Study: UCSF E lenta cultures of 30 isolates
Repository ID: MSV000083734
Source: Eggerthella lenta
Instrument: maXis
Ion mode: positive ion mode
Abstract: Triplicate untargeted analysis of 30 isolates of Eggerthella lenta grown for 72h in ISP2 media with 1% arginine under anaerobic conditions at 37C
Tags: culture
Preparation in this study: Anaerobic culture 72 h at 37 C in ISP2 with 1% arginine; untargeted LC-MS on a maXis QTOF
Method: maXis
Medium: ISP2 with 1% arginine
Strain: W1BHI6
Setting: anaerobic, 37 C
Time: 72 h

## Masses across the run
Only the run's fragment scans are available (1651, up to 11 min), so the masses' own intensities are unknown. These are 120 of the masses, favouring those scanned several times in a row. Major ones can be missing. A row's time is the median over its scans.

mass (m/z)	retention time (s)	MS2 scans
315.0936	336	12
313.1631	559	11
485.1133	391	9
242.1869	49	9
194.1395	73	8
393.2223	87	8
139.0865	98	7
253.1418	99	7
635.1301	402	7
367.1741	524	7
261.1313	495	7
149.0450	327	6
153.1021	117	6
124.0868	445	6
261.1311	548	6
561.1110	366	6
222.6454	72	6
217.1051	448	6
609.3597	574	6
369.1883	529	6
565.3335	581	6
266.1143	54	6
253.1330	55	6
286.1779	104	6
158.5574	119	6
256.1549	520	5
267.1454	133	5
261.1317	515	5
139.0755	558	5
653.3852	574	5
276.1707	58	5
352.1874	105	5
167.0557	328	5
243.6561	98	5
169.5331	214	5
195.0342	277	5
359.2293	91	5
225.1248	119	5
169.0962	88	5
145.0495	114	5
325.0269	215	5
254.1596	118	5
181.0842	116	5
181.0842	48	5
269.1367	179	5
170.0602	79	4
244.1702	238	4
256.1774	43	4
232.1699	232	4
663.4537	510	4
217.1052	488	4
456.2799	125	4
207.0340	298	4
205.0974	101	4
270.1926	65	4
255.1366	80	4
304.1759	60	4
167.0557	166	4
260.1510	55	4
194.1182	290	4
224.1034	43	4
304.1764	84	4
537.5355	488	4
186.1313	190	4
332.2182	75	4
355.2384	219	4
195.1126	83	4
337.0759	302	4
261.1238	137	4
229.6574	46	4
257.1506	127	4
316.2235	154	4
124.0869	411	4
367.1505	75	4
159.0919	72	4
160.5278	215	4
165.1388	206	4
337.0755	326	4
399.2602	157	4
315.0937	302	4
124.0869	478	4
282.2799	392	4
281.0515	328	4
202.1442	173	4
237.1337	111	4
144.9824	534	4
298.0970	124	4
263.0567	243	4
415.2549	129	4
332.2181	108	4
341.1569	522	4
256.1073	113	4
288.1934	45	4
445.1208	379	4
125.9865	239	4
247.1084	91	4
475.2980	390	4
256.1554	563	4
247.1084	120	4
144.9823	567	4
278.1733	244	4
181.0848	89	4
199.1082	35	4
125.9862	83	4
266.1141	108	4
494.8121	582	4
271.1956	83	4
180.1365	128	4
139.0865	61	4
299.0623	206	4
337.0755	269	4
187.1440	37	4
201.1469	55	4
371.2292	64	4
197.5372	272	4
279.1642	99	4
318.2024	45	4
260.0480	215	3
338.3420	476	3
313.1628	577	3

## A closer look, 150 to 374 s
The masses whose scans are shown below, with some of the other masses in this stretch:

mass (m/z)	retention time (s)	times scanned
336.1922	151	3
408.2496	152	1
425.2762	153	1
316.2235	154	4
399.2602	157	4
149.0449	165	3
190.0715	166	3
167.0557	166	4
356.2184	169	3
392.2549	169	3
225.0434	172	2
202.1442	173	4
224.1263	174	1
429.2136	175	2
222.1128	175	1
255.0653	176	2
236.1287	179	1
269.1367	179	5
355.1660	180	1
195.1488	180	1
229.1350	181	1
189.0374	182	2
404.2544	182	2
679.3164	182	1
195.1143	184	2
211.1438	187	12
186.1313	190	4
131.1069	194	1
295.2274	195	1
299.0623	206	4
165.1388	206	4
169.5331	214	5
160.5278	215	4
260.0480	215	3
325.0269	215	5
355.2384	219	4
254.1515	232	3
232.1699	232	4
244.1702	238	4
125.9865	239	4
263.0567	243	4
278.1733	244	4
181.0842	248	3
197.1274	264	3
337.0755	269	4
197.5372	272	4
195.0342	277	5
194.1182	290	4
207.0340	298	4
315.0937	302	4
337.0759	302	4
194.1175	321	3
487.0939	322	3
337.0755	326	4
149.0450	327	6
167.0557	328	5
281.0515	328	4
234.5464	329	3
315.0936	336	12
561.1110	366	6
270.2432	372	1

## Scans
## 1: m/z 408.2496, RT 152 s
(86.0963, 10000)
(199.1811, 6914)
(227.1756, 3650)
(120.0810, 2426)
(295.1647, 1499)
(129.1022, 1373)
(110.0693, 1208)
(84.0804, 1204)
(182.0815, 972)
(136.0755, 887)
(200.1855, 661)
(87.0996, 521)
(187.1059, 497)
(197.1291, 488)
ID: [M+H]+ of C21H33N3O5; probably Leu-Leu-Tyr, CC(C)CC(N)C(=O)NC(CC(C)C)C(=O)NC(Cc1ccc(O)cc1)C(=O)O or a near isomer.
Peak formulas, by exact mass: 84.0804 C5H10N+; 86.0963 C5H12N+; 120.0810 C8H10N+; 129.1022 C6H13N2O+; 136.0755 C8H10NO+; 182.0815 C9H12NO3+; 197.1291 C10H17N2O2+; 199.1811 C11H23N2O+; 227.1756 C12H23N2O2+; 295.1647 C15H23N2O4+
Candidates for C21H33N3O5 [M+H]+, with the chance of each: Leu-Leu-Tyr, CC(C)CC(N)C(=O)NC(CC(C)C)C(=O)NC(Cc1ccc(O)cc1)C(=O)O 0.07; Leu-Ile-Tyr, CCC(C)C(NC(=O)C(N)CC(C)C)C(=O)NC(Cc1ccc(O)cc1)C(=O)O 0.05; Ile-Leu-Tyr, CCC(C)C(N)C(=O)NC(CC(C)C)C(=O)NC(Cc1ccc(O)cc1)C(=O)O 0.03; other 0.85

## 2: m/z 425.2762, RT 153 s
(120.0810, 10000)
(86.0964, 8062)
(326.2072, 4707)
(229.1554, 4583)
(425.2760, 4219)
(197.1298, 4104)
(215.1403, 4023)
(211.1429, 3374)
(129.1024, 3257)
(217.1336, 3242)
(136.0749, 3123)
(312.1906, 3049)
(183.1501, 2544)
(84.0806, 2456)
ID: Comes out with scan 1, and the two masses fit one molecule, C21H33N3O5, as [M+H]+ there and [M+NH4]+ here. That would make the ion C21H37N4O5+.
Peak formulas, by exact mass: 84.0806 C5H10N+; 86.0964 C5H12N+; 120.0810 C8H10N+; 129.1024 C6H13N2O+; 136.0749 C6H8N4+•; 183.1501 C10H19N2O+; 197.1298 C10H17N2O2+; 215.1403 C10H19N2O3+; 217.1336 C13H17N2O+; 229.1554 C11H21N2O3+; 312.1906 C15H26N3O4+; 326.2072 C16H28N3O4+ (loss of C5H9NO); 425.2760 precursor

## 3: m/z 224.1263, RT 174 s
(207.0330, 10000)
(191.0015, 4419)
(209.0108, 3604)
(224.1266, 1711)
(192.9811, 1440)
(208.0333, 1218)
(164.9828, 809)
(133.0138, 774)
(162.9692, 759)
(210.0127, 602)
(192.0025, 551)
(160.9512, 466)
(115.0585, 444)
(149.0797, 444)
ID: Composition C10H19NNaO3+; not identified further. Another ion of the same compound would help confirm this. Much of the strong signal is not assigned to this ion.

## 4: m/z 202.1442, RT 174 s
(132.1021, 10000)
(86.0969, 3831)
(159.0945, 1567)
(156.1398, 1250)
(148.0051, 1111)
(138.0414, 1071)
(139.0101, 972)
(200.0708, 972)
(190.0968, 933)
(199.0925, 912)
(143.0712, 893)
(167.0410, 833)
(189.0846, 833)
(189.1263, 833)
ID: C10H20NO3+; most likely C10H19NO3 as [M+H]+. No structure assigned. Likely class: Carboxylic acids and derivatives.
Peak formulas, by exact mass: 86.0969 C5H12N+; 132.1021 C6H14NO2+ (loss of C4H6O); 143.0712 C7H11O3+ (loss of C3H9N)

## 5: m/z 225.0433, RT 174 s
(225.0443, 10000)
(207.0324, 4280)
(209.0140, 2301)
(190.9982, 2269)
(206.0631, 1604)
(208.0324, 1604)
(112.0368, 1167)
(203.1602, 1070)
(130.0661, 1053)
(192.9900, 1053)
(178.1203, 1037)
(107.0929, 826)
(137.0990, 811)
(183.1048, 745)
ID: Precursor loses H2O to 207.0324. Low-mass fragments fit 130.0661 C9H8N+. Commonly read as 130.0661 (indole methylene), though other structures fit. Formula: undetermined. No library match.

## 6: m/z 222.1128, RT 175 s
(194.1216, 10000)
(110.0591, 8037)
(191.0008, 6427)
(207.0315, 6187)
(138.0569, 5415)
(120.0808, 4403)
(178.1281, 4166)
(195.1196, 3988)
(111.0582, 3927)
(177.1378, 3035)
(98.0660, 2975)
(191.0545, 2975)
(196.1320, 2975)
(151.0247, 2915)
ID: Tentative composition C12H16NO3+. Much of the strong signal is not assigned to this ion.

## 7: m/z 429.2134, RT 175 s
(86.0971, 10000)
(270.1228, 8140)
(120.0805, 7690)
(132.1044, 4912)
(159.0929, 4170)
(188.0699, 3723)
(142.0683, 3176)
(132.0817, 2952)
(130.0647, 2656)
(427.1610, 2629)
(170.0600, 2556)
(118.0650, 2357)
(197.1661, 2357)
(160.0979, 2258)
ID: Tentative composition C22H29N4O5+.
Peak formulas, by exact mass: 86.0971 C5H12N+; 118.0650 C8H8N+; 120.0805 C8H10N+; 130.0647 C9H8N+; 132.0817 C9H10N+; 159.0929 C10H11N2+; 160.0979 C7H14NO3+; 170.0600 C11H8NO+; 197.1661 C11H21N2O+; 270.1228 C15H16N3O2+

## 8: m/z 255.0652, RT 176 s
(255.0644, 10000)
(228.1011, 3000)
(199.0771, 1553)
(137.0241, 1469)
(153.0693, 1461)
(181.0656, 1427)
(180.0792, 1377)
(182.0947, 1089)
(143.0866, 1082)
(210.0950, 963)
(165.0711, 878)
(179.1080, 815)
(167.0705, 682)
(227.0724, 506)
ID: Tentative composition C15H11O4+.

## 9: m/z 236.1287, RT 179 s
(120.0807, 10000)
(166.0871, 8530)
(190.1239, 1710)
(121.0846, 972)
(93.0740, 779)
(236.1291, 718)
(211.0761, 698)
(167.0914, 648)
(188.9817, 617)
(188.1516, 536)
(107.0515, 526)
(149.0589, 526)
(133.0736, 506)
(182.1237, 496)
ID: Phe-C4:0, CCCC(=O)NC(Cc1ccccc1)C(=O)O or a close isomer (C13H17NO3, [M+H]+). Likely class: Carboxylic acids and derivatives. This scan alone may not settle the call.
Peak formulas, by exact mass: 120.0807 C8H10N+; 166.0871 C9H12NO2+ (loss of C4H6O); 190.1239 C12H16NO+ (loss of CH2O2); 236.1291 precursor
Candidates for C13H17NO3 [M+H]+, with the chance of each: Phe-C4:0, CCCC(=O)NC(Cc1ccccc1)C(=O)O 0.20; 2-(2-methylpropanoylamino)-3-phenylpropanoic acid, CC(C)C(=O)NC(Cc1ccccc1)C(=O)O 0.07; other 0.73

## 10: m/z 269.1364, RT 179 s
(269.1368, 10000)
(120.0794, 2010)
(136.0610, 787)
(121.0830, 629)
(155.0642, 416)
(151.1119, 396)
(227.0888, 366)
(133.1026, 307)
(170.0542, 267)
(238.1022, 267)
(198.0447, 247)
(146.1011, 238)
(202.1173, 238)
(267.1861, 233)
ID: Precursor loses C3H6 to 227.0888. Formula: undetermined. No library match.

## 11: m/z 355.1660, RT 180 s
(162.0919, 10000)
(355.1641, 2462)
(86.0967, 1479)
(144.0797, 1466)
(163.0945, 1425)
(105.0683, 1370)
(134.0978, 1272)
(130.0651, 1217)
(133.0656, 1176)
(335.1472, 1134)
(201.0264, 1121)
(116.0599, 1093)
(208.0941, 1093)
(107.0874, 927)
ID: C20H23N2O4+; most likely C20H22N2O4 as [M+H]+. No structure assigned.
Peak formulas, by exact mass: 86.0967 C5H12N+; 130.0651 C9H8N+; 133.0656 C9H9O+; 162.0919 C10H12NO+; 355.1641 precursor
Candidates for C20H22N2O4 [M+H]+, with the chance of each: CC(=O)NC(Cc1ccccc1)C(=O)NC(Cc1ccccc1)C(=O)O 0.11; other 0.89

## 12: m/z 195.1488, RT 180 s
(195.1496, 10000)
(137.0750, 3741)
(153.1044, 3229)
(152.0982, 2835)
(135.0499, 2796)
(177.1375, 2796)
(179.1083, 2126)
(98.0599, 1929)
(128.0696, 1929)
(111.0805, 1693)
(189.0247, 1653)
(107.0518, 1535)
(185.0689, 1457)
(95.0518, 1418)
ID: Precursor loses H2O to 177.1375. Formula: undetermined. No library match.

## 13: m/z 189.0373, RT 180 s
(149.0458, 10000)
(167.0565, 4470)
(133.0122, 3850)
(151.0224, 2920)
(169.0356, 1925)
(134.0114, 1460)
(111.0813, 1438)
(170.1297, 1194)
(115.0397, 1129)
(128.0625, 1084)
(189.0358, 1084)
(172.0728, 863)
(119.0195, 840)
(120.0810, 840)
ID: Reads as siloxane background ion. This scan alone may not settle the call.

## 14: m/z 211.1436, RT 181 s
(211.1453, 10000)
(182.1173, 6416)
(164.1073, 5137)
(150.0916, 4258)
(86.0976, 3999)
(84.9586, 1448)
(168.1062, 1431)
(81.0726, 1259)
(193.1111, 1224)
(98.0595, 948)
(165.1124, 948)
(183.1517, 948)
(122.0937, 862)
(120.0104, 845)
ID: C11H19N2O2+; most likely C11H18N2O2 as [M+H]+. No structure assigned. This scan alone may not settle the call.
Peak formulas, by exact mass: 86.0976 C5H12N+; 98.0595 C5H8NO+; 150.0916 C9H12NO+ (loss of C2H7NO); 164.1073 C10H14NO+ (loss of CH5NO); 182.1173 C10H16NO2+ (loss of CH3N); 193.1111 C11H15NO2+•; 211.1453 precursor
Candidates for C11H18N2O2 [M+H]+, with the chance of each: Cyclo(proline-leucine), CC(C)CC1NC(=O)C2CCCN2C1=O 0.23; other 0.77

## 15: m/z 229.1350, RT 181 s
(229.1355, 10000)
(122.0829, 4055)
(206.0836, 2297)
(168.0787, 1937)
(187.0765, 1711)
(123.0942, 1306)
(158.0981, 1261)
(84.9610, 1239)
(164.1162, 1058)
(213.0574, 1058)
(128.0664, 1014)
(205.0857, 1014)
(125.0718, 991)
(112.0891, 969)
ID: Tentative composition C14H17N2O+. This scan alone may not settle the call.

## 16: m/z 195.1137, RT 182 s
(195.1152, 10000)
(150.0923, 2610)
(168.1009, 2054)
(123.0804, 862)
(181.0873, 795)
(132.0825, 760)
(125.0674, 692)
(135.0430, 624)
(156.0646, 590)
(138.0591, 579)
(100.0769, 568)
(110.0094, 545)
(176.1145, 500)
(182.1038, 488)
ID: Precursor loses CH3NO to 150.0923. Low-mass fragments fit 150.0923 C9H12NO+, 100.0769 C5H10NO+. Formula: undetermined. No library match.

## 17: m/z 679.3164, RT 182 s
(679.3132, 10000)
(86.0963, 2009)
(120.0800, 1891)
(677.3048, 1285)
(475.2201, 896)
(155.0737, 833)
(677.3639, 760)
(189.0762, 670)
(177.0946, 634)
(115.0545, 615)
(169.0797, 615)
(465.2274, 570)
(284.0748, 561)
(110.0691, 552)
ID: Low-mass fragments fit 115.0545 C9H7+, 86.0963 C5H12N+. Commonly read as 86.0963 (leucine or isoleucine immonium), though other structures fit. Formula: undetermined. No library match.

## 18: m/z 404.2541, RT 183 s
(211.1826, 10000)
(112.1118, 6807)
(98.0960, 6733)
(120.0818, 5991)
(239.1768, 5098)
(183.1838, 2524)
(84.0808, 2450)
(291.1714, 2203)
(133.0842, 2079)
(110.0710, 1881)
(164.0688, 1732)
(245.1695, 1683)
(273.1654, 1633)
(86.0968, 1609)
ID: Tentative composition C22H34N3O4+. This scan alone may not settle the call.
Peak formulas, by exact mass: 84.0808 C5H10N+; 86.0968 C5H12N+; 98.0960 C6H12N+; 110.0710 C5H8N3+; 112.1118 C7H14N+; 120.0818 C8H10N+; 239.1768 C13H23N2O2+; 273.1654 C21H21+; 291.1714 C16H23N2O3+

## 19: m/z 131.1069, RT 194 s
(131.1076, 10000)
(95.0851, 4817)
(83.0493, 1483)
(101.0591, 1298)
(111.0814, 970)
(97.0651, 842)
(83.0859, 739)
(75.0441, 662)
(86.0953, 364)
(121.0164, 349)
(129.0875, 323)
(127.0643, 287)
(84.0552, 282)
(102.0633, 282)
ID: C7H15O2+; most likely C7H14O2 as [M+H]+. No structure assigned.
Peak formulas, by exact mass: 75.0441 C3H7O2+ (loss of C4H8); 83.0493 C5H7O+; 83.0859 C6H11+ (loss of CH4O2); 95.0851 C7H11+ (loss of 2 H2O); 97.0651 C6H9O+; 101.0591 C5H9O2+ (loss of C2H6); 131.1076 precursor
Candidates for C7H14O2 [M+H]+, with the chance of each: CCC(C)CCC(=O)O 0.05; 5-methylhexanoic acid, CC(C)CCCC(=O)O 0.04; Heptanoate, CCCCCCC(=O)O 0.04; other 0.87

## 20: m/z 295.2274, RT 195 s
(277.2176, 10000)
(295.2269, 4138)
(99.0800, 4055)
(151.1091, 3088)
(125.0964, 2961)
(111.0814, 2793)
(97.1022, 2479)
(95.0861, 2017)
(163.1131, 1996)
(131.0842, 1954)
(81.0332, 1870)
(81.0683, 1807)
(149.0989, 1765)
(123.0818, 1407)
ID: Composition C18H31O3+; not identified further.
Peak formulas, by exact mass: 81.0332 C5H5O+; 95.0861 C7H11+; 97.1022 C7H13+; 99.0800 C6H11O+; 111.0814 C7H11O+; 125.0964 C8H13O+; 163.1131 C11H15O+; 277.2176 C18H29O2+ (loss of H2O); 295.2269 precursor

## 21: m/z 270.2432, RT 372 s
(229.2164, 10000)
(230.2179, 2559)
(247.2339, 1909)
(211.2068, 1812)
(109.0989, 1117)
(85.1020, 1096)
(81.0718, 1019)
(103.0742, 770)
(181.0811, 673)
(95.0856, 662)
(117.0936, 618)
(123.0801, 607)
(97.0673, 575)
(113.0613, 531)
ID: Composition C16H32NO2+; not identified further.
Peak formulas, by exact mass: 85.1020 C6H13+; 95.0856 C7H11+; 123.0801 C8H11O+; 211.2068 C14H27O+ (loss of C2H5NO); 229.2164 C14H29O2+ (loss of C2H3N)

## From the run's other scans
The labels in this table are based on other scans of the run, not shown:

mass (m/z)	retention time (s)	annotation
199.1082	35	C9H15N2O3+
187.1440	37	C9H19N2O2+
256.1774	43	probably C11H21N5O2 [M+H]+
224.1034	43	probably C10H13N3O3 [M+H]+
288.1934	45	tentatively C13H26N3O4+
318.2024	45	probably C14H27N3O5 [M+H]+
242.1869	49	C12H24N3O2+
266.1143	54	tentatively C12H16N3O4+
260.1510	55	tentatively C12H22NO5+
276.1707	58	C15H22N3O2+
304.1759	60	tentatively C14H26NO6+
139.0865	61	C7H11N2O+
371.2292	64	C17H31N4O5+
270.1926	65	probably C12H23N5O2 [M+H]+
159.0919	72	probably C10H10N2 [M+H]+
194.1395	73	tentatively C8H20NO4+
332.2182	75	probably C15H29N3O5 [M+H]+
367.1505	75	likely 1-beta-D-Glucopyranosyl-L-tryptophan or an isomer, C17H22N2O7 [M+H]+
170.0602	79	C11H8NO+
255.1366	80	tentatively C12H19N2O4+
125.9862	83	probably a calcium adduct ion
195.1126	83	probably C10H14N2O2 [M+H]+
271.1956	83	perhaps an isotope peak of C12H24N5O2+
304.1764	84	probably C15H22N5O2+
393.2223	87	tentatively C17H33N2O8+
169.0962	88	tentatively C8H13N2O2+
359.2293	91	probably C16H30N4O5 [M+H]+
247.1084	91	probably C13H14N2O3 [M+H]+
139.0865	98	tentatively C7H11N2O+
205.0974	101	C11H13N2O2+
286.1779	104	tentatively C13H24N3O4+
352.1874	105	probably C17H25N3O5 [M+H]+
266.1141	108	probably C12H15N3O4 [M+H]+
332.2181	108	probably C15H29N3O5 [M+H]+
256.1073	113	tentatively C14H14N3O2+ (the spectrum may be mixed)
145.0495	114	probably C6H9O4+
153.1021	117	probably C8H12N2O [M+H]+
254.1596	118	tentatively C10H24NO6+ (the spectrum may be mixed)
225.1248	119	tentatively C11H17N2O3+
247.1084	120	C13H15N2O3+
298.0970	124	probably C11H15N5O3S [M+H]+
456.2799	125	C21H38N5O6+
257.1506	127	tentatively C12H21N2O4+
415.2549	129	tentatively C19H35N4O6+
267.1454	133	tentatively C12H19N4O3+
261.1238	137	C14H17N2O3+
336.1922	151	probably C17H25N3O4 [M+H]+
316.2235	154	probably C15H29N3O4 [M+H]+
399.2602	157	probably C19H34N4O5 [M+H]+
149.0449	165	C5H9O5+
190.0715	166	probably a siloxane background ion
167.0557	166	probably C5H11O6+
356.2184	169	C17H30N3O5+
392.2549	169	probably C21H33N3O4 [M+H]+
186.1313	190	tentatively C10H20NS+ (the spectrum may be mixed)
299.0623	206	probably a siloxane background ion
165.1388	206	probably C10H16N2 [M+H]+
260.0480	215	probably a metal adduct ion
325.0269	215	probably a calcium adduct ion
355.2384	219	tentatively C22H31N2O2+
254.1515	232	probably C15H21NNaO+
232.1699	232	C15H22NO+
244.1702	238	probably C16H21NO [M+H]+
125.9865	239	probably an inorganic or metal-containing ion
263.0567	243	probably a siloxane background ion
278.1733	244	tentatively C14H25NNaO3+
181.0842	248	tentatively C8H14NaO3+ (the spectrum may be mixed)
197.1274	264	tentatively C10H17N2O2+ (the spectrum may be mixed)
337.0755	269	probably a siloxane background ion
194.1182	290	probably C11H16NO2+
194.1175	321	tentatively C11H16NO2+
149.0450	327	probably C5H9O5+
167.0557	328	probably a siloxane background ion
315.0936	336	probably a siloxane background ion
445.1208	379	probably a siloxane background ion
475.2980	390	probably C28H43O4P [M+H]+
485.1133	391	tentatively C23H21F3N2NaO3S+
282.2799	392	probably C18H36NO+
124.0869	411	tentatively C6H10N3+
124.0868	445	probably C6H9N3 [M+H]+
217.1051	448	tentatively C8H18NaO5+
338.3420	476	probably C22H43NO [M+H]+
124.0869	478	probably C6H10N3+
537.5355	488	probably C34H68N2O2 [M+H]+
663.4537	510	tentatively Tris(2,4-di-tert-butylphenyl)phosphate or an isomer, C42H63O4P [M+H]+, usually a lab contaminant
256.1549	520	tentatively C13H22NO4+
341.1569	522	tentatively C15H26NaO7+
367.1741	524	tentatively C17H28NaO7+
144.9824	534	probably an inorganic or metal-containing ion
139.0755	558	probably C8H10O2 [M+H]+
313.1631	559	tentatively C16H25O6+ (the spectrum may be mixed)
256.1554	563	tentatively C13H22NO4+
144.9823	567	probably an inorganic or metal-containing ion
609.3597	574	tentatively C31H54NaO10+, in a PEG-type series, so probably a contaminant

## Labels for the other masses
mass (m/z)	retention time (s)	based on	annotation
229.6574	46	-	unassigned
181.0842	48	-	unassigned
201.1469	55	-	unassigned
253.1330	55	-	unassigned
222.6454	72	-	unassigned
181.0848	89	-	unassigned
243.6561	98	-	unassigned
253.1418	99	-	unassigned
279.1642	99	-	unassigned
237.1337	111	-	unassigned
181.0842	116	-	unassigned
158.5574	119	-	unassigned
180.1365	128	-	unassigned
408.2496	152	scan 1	likely Leu-Leu-Tyr or an isomer, C21H33N3O5 [M+H]+
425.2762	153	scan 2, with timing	probably [M+NH4]+ of the molecule that gives 408.2496 (likely Leu-Leu-Tyr or an isomer)
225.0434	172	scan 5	unassigned
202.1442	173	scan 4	probably C10H19NO3 [M+H]+
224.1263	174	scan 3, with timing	probably [M+Na]+ of the molecule that gives 202.1442 (C10H19NO3)
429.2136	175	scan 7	tentatively C22H29N4O5+
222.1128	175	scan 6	tentatively C12H16NO3+ (the spectrum may be mixed)
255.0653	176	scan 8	tentatively C15H11O4+
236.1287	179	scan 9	likely Phe-C4:0 or an isomer, C13H17NO3 [M+H]+
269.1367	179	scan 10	unassigned
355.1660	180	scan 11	probably C20H22N2O4 [M+H]+
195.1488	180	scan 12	unassigned
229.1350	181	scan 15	tentatively C14H17N2O+
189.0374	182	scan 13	probably a siloxane background ion
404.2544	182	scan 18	tentatively C22H34N3O4+
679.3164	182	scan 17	unassigned
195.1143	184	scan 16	unassigned
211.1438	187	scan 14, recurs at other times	probably C11H18N2O2 [M+H]+ (perhaps background, or a peak's tail)
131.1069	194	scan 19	probably C7H14O2 [M+H]+
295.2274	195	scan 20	C18H31O3+
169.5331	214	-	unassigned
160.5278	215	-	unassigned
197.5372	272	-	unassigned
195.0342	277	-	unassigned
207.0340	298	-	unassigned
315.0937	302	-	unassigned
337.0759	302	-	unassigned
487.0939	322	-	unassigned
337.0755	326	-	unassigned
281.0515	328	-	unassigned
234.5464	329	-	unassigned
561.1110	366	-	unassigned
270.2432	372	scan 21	C16H32NO2+
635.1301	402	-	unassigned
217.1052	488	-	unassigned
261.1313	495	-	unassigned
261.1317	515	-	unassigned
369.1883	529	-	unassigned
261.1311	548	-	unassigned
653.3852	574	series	probably an ethoxylated polymer, one of a series 44.026 Da apart in neutral mass
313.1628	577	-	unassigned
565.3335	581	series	probably an ethoxylated polymer, one of a series 44.026 Da apart in neutral mass
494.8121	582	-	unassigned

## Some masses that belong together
- At 152 s, 2 masses probably come from one molecule, likely Leu-Leu-Tyr or an isomer (C21H33N3O5): 408.2496 [M+H]+ and 425.2762 [M+NH4]+.
- At 173 s, 2 masses probably come from one molecule, C10H19NO3: 202.1442 [M+H]+ and 224.1263 [M+Na]+.